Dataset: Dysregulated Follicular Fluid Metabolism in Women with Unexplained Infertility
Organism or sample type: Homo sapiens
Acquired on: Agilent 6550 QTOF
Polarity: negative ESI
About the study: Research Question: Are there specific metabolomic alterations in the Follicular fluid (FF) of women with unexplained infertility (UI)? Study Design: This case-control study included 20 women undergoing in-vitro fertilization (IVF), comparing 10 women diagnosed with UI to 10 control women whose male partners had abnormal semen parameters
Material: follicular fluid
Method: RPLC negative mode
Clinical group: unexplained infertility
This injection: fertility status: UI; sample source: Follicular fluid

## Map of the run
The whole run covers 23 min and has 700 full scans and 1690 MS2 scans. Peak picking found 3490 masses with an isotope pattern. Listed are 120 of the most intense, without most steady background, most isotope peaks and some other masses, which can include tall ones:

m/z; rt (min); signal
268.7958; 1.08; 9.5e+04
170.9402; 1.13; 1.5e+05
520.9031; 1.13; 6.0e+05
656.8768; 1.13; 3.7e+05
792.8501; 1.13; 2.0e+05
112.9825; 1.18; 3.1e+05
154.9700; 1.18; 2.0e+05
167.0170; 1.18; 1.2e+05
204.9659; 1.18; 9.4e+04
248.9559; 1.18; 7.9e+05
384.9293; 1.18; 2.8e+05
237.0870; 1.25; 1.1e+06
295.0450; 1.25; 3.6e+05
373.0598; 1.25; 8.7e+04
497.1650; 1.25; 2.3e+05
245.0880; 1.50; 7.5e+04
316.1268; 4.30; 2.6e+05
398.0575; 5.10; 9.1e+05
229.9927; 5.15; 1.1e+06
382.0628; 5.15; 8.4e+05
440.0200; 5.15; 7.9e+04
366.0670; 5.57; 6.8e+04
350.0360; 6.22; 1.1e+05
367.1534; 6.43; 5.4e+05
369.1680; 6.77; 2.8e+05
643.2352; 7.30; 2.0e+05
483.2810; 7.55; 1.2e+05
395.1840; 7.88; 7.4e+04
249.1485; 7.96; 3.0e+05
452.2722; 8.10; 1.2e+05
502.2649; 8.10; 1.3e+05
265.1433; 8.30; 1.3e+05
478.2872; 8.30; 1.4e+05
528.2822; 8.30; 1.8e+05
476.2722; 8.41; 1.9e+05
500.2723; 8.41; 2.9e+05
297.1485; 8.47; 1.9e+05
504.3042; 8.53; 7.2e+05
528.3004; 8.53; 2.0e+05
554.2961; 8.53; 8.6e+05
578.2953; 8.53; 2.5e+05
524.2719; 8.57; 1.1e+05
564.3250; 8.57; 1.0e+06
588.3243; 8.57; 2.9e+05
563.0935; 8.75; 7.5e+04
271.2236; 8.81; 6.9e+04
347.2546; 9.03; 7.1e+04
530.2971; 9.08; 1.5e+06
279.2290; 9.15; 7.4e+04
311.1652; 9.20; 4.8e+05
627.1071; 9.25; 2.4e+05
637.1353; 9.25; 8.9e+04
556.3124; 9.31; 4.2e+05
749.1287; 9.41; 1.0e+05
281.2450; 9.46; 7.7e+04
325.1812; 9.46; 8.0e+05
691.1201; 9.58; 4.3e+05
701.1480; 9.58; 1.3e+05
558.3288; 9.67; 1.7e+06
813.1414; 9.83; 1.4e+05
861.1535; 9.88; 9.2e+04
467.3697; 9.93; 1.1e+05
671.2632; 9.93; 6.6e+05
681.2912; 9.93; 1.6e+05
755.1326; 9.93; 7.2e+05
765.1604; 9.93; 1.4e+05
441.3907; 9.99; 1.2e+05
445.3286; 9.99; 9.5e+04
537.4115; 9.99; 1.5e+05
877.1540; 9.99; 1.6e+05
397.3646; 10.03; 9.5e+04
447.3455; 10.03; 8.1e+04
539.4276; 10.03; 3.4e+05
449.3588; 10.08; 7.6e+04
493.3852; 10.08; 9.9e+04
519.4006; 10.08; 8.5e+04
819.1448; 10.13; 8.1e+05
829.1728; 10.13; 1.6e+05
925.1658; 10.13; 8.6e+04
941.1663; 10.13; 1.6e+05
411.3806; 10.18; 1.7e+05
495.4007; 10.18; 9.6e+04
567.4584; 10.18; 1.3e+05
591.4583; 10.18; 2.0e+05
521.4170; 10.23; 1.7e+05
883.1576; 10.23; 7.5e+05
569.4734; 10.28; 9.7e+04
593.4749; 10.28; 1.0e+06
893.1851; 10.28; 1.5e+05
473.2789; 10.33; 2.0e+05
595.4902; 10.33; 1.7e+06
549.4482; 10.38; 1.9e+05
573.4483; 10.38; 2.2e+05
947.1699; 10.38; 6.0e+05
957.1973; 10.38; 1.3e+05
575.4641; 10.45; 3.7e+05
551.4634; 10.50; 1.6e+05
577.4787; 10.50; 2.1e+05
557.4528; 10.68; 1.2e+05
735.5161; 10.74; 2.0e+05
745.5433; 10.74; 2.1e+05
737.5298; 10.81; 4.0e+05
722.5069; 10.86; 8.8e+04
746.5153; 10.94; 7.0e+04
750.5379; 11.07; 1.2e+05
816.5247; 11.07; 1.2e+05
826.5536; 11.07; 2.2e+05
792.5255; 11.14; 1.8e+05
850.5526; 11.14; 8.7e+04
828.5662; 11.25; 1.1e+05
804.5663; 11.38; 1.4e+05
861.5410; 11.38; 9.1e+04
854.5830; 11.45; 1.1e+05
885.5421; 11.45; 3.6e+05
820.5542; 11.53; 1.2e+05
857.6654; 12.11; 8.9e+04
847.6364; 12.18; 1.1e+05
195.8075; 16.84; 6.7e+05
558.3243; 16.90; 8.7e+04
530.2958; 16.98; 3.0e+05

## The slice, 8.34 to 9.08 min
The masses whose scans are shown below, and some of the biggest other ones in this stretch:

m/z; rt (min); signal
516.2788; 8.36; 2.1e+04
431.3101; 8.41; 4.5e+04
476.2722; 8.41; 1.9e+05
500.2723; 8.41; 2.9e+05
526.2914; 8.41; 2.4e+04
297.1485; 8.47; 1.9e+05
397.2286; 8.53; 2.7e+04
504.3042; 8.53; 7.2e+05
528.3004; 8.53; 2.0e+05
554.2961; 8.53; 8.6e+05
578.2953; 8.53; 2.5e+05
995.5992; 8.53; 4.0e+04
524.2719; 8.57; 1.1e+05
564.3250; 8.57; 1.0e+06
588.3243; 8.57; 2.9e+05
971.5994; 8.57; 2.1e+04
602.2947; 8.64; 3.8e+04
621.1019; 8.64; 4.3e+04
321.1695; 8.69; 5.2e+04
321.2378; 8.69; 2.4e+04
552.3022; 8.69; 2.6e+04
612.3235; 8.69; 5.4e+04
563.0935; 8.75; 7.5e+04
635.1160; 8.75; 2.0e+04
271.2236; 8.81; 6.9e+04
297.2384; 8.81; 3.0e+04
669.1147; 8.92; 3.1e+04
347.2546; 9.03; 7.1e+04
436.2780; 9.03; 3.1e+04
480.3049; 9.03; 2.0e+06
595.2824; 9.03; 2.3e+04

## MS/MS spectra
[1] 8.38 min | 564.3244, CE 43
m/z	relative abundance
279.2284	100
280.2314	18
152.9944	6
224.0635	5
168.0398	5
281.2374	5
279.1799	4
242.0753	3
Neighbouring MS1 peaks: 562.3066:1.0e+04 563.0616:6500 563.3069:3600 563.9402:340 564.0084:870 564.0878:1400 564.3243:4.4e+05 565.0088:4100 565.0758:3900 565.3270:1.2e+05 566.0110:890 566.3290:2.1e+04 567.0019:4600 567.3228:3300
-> Best ion formula, uncertain: C27H51NO9P-. Some main peaks are unassigned, so the spectrum may be mixed.

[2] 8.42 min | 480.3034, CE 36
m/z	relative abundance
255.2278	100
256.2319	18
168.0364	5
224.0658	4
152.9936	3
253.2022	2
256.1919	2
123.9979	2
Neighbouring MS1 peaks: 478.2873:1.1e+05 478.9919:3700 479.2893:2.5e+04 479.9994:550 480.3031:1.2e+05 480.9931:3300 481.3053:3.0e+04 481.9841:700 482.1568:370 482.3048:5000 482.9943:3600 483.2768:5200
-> Best ion formula, uncertain: C23H47NO7P-. Some main peaks are unassigned, so the spectrum may be mixed.

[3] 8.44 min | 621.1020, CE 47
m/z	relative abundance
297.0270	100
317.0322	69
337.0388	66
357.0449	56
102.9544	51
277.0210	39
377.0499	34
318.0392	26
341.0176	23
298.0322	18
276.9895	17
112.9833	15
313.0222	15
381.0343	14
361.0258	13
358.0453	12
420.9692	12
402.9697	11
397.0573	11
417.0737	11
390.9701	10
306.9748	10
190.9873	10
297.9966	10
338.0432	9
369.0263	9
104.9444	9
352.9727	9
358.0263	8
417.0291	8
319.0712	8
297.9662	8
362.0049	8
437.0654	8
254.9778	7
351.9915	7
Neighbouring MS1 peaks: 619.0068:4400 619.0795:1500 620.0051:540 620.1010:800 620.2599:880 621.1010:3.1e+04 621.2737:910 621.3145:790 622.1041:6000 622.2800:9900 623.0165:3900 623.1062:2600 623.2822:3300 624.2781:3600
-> Ranked ion formulas (unconfirmed): C23H29N2O14S2-, score 0.55. The first would be C23H30N2O14S2 as [M-H]-. Assuming C23H29N2O14S2-: assigned product ions: 420.9692 C13H9O14S-, 402.9697 C12H7N2O12S-, 390.9701 C11H7N2O12S-, 319.0712 C18H11N2O4-, 306.9748 C9H7O10S-, 277.0210 C6H13O10S-, 254.9778 C10H7O4S2-. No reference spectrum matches.

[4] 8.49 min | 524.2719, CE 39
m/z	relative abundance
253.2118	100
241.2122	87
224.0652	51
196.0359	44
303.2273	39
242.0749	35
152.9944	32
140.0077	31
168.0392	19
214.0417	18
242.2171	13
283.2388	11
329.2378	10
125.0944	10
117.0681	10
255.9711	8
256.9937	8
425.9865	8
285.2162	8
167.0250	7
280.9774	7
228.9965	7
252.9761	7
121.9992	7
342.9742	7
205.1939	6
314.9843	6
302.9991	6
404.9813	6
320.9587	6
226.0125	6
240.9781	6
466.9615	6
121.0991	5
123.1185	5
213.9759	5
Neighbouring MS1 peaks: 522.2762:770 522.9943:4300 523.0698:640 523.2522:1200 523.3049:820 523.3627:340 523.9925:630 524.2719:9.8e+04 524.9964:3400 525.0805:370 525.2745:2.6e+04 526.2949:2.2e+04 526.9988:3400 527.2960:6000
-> No formula scored well. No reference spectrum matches.

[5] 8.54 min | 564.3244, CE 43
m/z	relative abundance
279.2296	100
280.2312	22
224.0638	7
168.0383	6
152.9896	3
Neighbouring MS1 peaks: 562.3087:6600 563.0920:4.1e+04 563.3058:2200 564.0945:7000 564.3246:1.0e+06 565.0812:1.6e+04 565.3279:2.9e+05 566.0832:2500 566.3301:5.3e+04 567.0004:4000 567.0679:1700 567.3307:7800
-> Tentatively the lipid LPC 18:2 (C26H50NO7P, [M+HCOO]-).
Peak assignments:
m/z 279.2296 C18H31O2-

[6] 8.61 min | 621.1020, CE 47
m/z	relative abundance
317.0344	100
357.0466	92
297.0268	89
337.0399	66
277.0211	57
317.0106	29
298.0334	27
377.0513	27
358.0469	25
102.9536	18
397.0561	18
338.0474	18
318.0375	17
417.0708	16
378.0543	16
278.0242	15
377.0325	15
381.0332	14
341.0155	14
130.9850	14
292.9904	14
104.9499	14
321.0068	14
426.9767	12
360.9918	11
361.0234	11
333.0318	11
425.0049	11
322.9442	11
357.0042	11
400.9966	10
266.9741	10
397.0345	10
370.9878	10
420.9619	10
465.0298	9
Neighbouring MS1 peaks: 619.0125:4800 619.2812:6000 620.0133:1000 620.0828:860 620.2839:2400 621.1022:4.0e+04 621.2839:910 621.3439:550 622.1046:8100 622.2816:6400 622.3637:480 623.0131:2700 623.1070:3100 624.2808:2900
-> Ranked ion formulas (unconfirmed): C23H29N2O14S2-, score 0.14. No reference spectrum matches.

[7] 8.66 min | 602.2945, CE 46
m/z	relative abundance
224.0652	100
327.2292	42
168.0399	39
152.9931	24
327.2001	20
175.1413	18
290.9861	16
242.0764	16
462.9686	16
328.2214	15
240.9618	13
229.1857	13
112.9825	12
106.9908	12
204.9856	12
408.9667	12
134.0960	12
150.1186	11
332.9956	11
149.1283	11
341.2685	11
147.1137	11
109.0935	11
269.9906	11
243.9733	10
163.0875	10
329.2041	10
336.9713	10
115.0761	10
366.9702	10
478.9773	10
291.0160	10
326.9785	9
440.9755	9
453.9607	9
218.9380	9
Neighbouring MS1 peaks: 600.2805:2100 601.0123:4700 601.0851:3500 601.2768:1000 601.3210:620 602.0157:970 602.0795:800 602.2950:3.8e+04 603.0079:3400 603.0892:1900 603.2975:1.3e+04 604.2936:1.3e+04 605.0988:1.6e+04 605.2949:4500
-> No formula scored well. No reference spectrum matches.

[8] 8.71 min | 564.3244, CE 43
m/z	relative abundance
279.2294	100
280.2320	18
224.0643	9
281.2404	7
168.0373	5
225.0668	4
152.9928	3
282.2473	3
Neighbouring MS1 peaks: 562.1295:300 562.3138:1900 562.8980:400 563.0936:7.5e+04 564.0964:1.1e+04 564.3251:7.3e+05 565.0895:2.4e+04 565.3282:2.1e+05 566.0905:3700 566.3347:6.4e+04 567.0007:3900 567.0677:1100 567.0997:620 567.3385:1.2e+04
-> Tentatively the lipid LPC 18:2 (C26H50NO7P, [M+HCOO]-).
Peak assignments:
m/z 279.2294 C18H31O2-

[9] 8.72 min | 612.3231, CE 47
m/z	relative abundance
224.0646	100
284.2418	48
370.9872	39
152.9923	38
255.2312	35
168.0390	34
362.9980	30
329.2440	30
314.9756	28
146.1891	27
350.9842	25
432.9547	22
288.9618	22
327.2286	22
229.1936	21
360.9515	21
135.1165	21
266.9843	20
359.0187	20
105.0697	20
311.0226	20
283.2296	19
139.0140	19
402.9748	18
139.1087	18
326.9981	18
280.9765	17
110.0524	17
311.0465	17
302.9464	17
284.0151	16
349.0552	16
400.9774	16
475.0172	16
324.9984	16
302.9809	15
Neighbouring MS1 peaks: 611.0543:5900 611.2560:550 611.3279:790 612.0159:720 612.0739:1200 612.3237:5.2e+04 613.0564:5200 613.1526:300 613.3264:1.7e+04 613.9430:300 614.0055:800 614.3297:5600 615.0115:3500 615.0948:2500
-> No formula scored well. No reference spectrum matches.

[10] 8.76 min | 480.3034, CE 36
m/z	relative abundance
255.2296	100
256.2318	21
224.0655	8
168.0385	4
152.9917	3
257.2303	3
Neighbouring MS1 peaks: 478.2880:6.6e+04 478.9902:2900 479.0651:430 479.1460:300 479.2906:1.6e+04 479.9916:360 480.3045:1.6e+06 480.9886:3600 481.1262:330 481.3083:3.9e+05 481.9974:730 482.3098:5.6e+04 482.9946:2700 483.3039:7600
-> Ion C23H47NO7P-, likely [M-H]- of C23H48NO7P; structure open. Likely class: Glycerophospholipids.
Chance of each structure for C23H48NO7P [M-H]-:
CCCCCCCCCCCCCCCC(=O)OCC(O)COP(=O)(O)OCCN(C)C, p=0.26
CCCCCCCCCCCCCCCC(=O)OC(COCC)COP(=O)(O)OCCN, p=0.05
none of these, p=0.69
Peak assignments:
m/z 255.2296 C16H31O2-

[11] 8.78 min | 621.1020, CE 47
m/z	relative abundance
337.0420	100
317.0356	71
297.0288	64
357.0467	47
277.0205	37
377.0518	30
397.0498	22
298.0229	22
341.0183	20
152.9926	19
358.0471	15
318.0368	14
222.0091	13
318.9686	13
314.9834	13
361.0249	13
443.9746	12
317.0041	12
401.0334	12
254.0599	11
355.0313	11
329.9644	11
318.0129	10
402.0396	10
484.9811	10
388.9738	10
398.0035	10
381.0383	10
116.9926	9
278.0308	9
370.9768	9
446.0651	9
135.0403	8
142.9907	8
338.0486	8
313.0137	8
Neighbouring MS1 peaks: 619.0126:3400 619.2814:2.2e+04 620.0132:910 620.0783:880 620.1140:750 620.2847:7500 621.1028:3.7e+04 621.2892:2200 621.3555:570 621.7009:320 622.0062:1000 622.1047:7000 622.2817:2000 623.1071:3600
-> Ranked ion formulas (unconfirmed): C23H29N2O14S2-, score 0.57. The first would be C23H30N2O14S2 as [M-H]-. Assuming C23H29N2O14S2-: assigned product ions: 398.0035 C8H16NO13S2-, 377.0518 C14H17O10S-, 361.0249 C10H17O10S2-, 357.0467 C11H17O11S-, 355.0313 C11H15O11S-, 277.0205 C6H13O10S-, 142.9907 C4H3N2O2S-, 135.0403 C3H7N2O4-, 116.9926 C2HN2O4-. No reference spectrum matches.

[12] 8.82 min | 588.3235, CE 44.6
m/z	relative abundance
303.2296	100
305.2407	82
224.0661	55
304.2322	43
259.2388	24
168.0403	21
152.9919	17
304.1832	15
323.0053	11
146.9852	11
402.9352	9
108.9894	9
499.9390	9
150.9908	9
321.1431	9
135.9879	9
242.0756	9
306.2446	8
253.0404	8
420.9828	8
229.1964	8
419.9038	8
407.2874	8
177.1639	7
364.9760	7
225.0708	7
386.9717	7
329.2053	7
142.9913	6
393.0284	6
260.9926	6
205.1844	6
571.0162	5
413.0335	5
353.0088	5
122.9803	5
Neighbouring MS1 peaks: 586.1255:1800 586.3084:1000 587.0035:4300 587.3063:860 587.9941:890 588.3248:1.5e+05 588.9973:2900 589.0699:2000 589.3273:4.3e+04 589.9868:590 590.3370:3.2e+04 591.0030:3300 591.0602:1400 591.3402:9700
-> Best ion formula, uncertain: C27H52NNaO9P-. Another ion of the same compound would help confirm this.
Peak assignments:
m/z 108.9894 C3H2NaO3-
m/z 135.9879 C2H2NO6-
m/z 152.9919 CH7NaO5P-
m/z 177.1639 C13H21-
m/z 224.0661 C5H16NNaO5P-

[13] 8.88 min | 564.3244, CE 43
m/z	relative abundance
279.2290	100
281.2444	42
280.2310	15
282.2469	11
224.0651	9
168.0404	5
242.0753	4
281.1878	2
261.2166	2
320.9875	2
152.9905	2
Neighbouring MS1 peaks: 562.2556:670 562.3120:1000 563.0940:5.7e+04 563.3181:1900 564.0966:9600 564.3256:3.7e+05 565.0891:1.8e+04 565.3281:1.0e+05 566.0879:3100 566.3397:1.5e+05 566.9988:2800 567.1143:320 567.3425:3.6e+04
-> Tentatively the lipid LPC 18:2 (C26H50NO7P, [M+HCOO]-).
Peak assignments:
m/z 279.2290 C18H31O2-

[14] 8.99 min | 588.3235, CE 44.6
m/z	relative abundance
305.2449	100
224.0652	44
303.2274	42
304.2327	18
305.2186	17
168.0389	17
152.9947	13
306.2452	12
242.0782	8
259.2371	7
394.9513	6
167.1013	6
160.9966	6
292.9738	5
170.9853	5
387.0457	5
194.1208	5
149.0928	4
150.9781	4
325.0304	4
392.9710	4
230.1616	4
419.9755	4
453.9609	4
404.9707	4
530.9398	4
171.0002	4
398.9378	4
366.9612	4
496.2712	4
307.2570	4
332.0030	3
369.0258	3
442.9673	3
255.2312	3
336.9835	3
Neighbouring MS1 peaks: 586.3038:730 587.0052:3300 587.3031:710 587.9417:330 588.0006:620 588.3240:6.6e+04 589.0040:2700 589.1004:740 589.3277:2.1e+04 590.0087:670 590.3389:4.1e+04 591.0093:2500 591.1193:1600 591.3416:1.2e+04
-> Best ion formula, uncertain: C27H52NNaO9P-. Another ion of the same compound would help confirm this.
Peak assignments:
m/z 149.0928 C8H14NaO-
m/z 150.9781 C3H4O5P-
m/z 160.9966 C3H7NaO4P-
m/z 224.0652 C5H16NNaO5P-
m/z 303.2274 C18H32NaO2-

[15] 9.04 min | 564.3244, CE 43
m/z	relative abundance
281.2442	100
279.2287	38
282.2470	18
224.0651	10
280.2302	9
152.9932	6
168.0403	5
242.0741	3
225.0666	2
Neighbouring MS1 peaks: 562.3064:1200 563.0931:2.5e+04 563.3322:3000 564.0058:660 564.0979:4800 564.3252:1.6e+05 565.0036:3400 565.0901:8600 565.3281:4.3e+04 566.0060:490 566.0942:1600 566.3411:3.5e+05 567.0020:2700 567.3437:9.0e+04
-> The ion is C27H51NO9P-. A better scan would help confirm this. Some main peaks are unassigned, so the spectrum may be mixed.

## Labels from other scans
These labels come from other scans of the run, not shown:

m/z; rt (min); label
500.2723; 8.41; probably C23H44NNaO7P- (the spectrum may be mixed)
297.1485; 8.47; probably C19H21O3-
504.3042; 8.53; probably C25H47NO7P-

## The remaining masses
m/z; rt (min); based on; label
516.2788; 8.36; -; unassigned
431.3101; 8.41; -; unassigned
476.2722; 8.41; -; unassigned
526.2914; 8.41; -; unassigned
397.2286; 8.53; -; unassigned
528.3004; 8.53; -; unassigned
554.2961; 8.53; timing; probably [M+Cl]- of the molecule that gives 564.3250 (tentatively LPC 18:2)
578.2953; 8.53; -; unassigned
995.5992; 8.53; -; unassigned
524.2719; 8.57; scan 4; unassigned
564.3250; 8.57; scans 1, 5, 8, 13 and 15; tentatively LPC 18:2, C26H50NO7P [M+HCOO]-
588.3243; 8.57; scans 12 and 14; tentatively C27H52NNaO9P-
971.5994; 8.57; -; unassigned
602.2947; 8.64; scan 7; unassigned
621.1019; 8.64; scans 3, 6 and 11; unassigned
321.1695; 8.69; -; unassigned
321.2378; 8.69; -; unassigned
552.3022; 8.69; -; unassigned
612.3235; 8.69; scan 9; unassigned
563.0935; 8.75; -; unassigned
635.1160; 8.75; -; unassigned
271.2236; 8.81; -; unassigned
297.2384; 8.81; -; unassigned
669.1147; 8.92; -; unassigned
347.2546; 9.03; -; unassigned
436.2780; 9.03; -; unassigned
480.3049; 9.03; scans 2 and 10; probably C23H48NO7P [M-H]-
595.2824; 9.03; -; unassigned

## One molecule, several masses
- At 8.57 min, 2 masses probably come from one molecule, tentatively LPC 18:2 (C26H50NO7P): 564.3250 [M+HCOO]- and 554.2961 [M+Cl]-.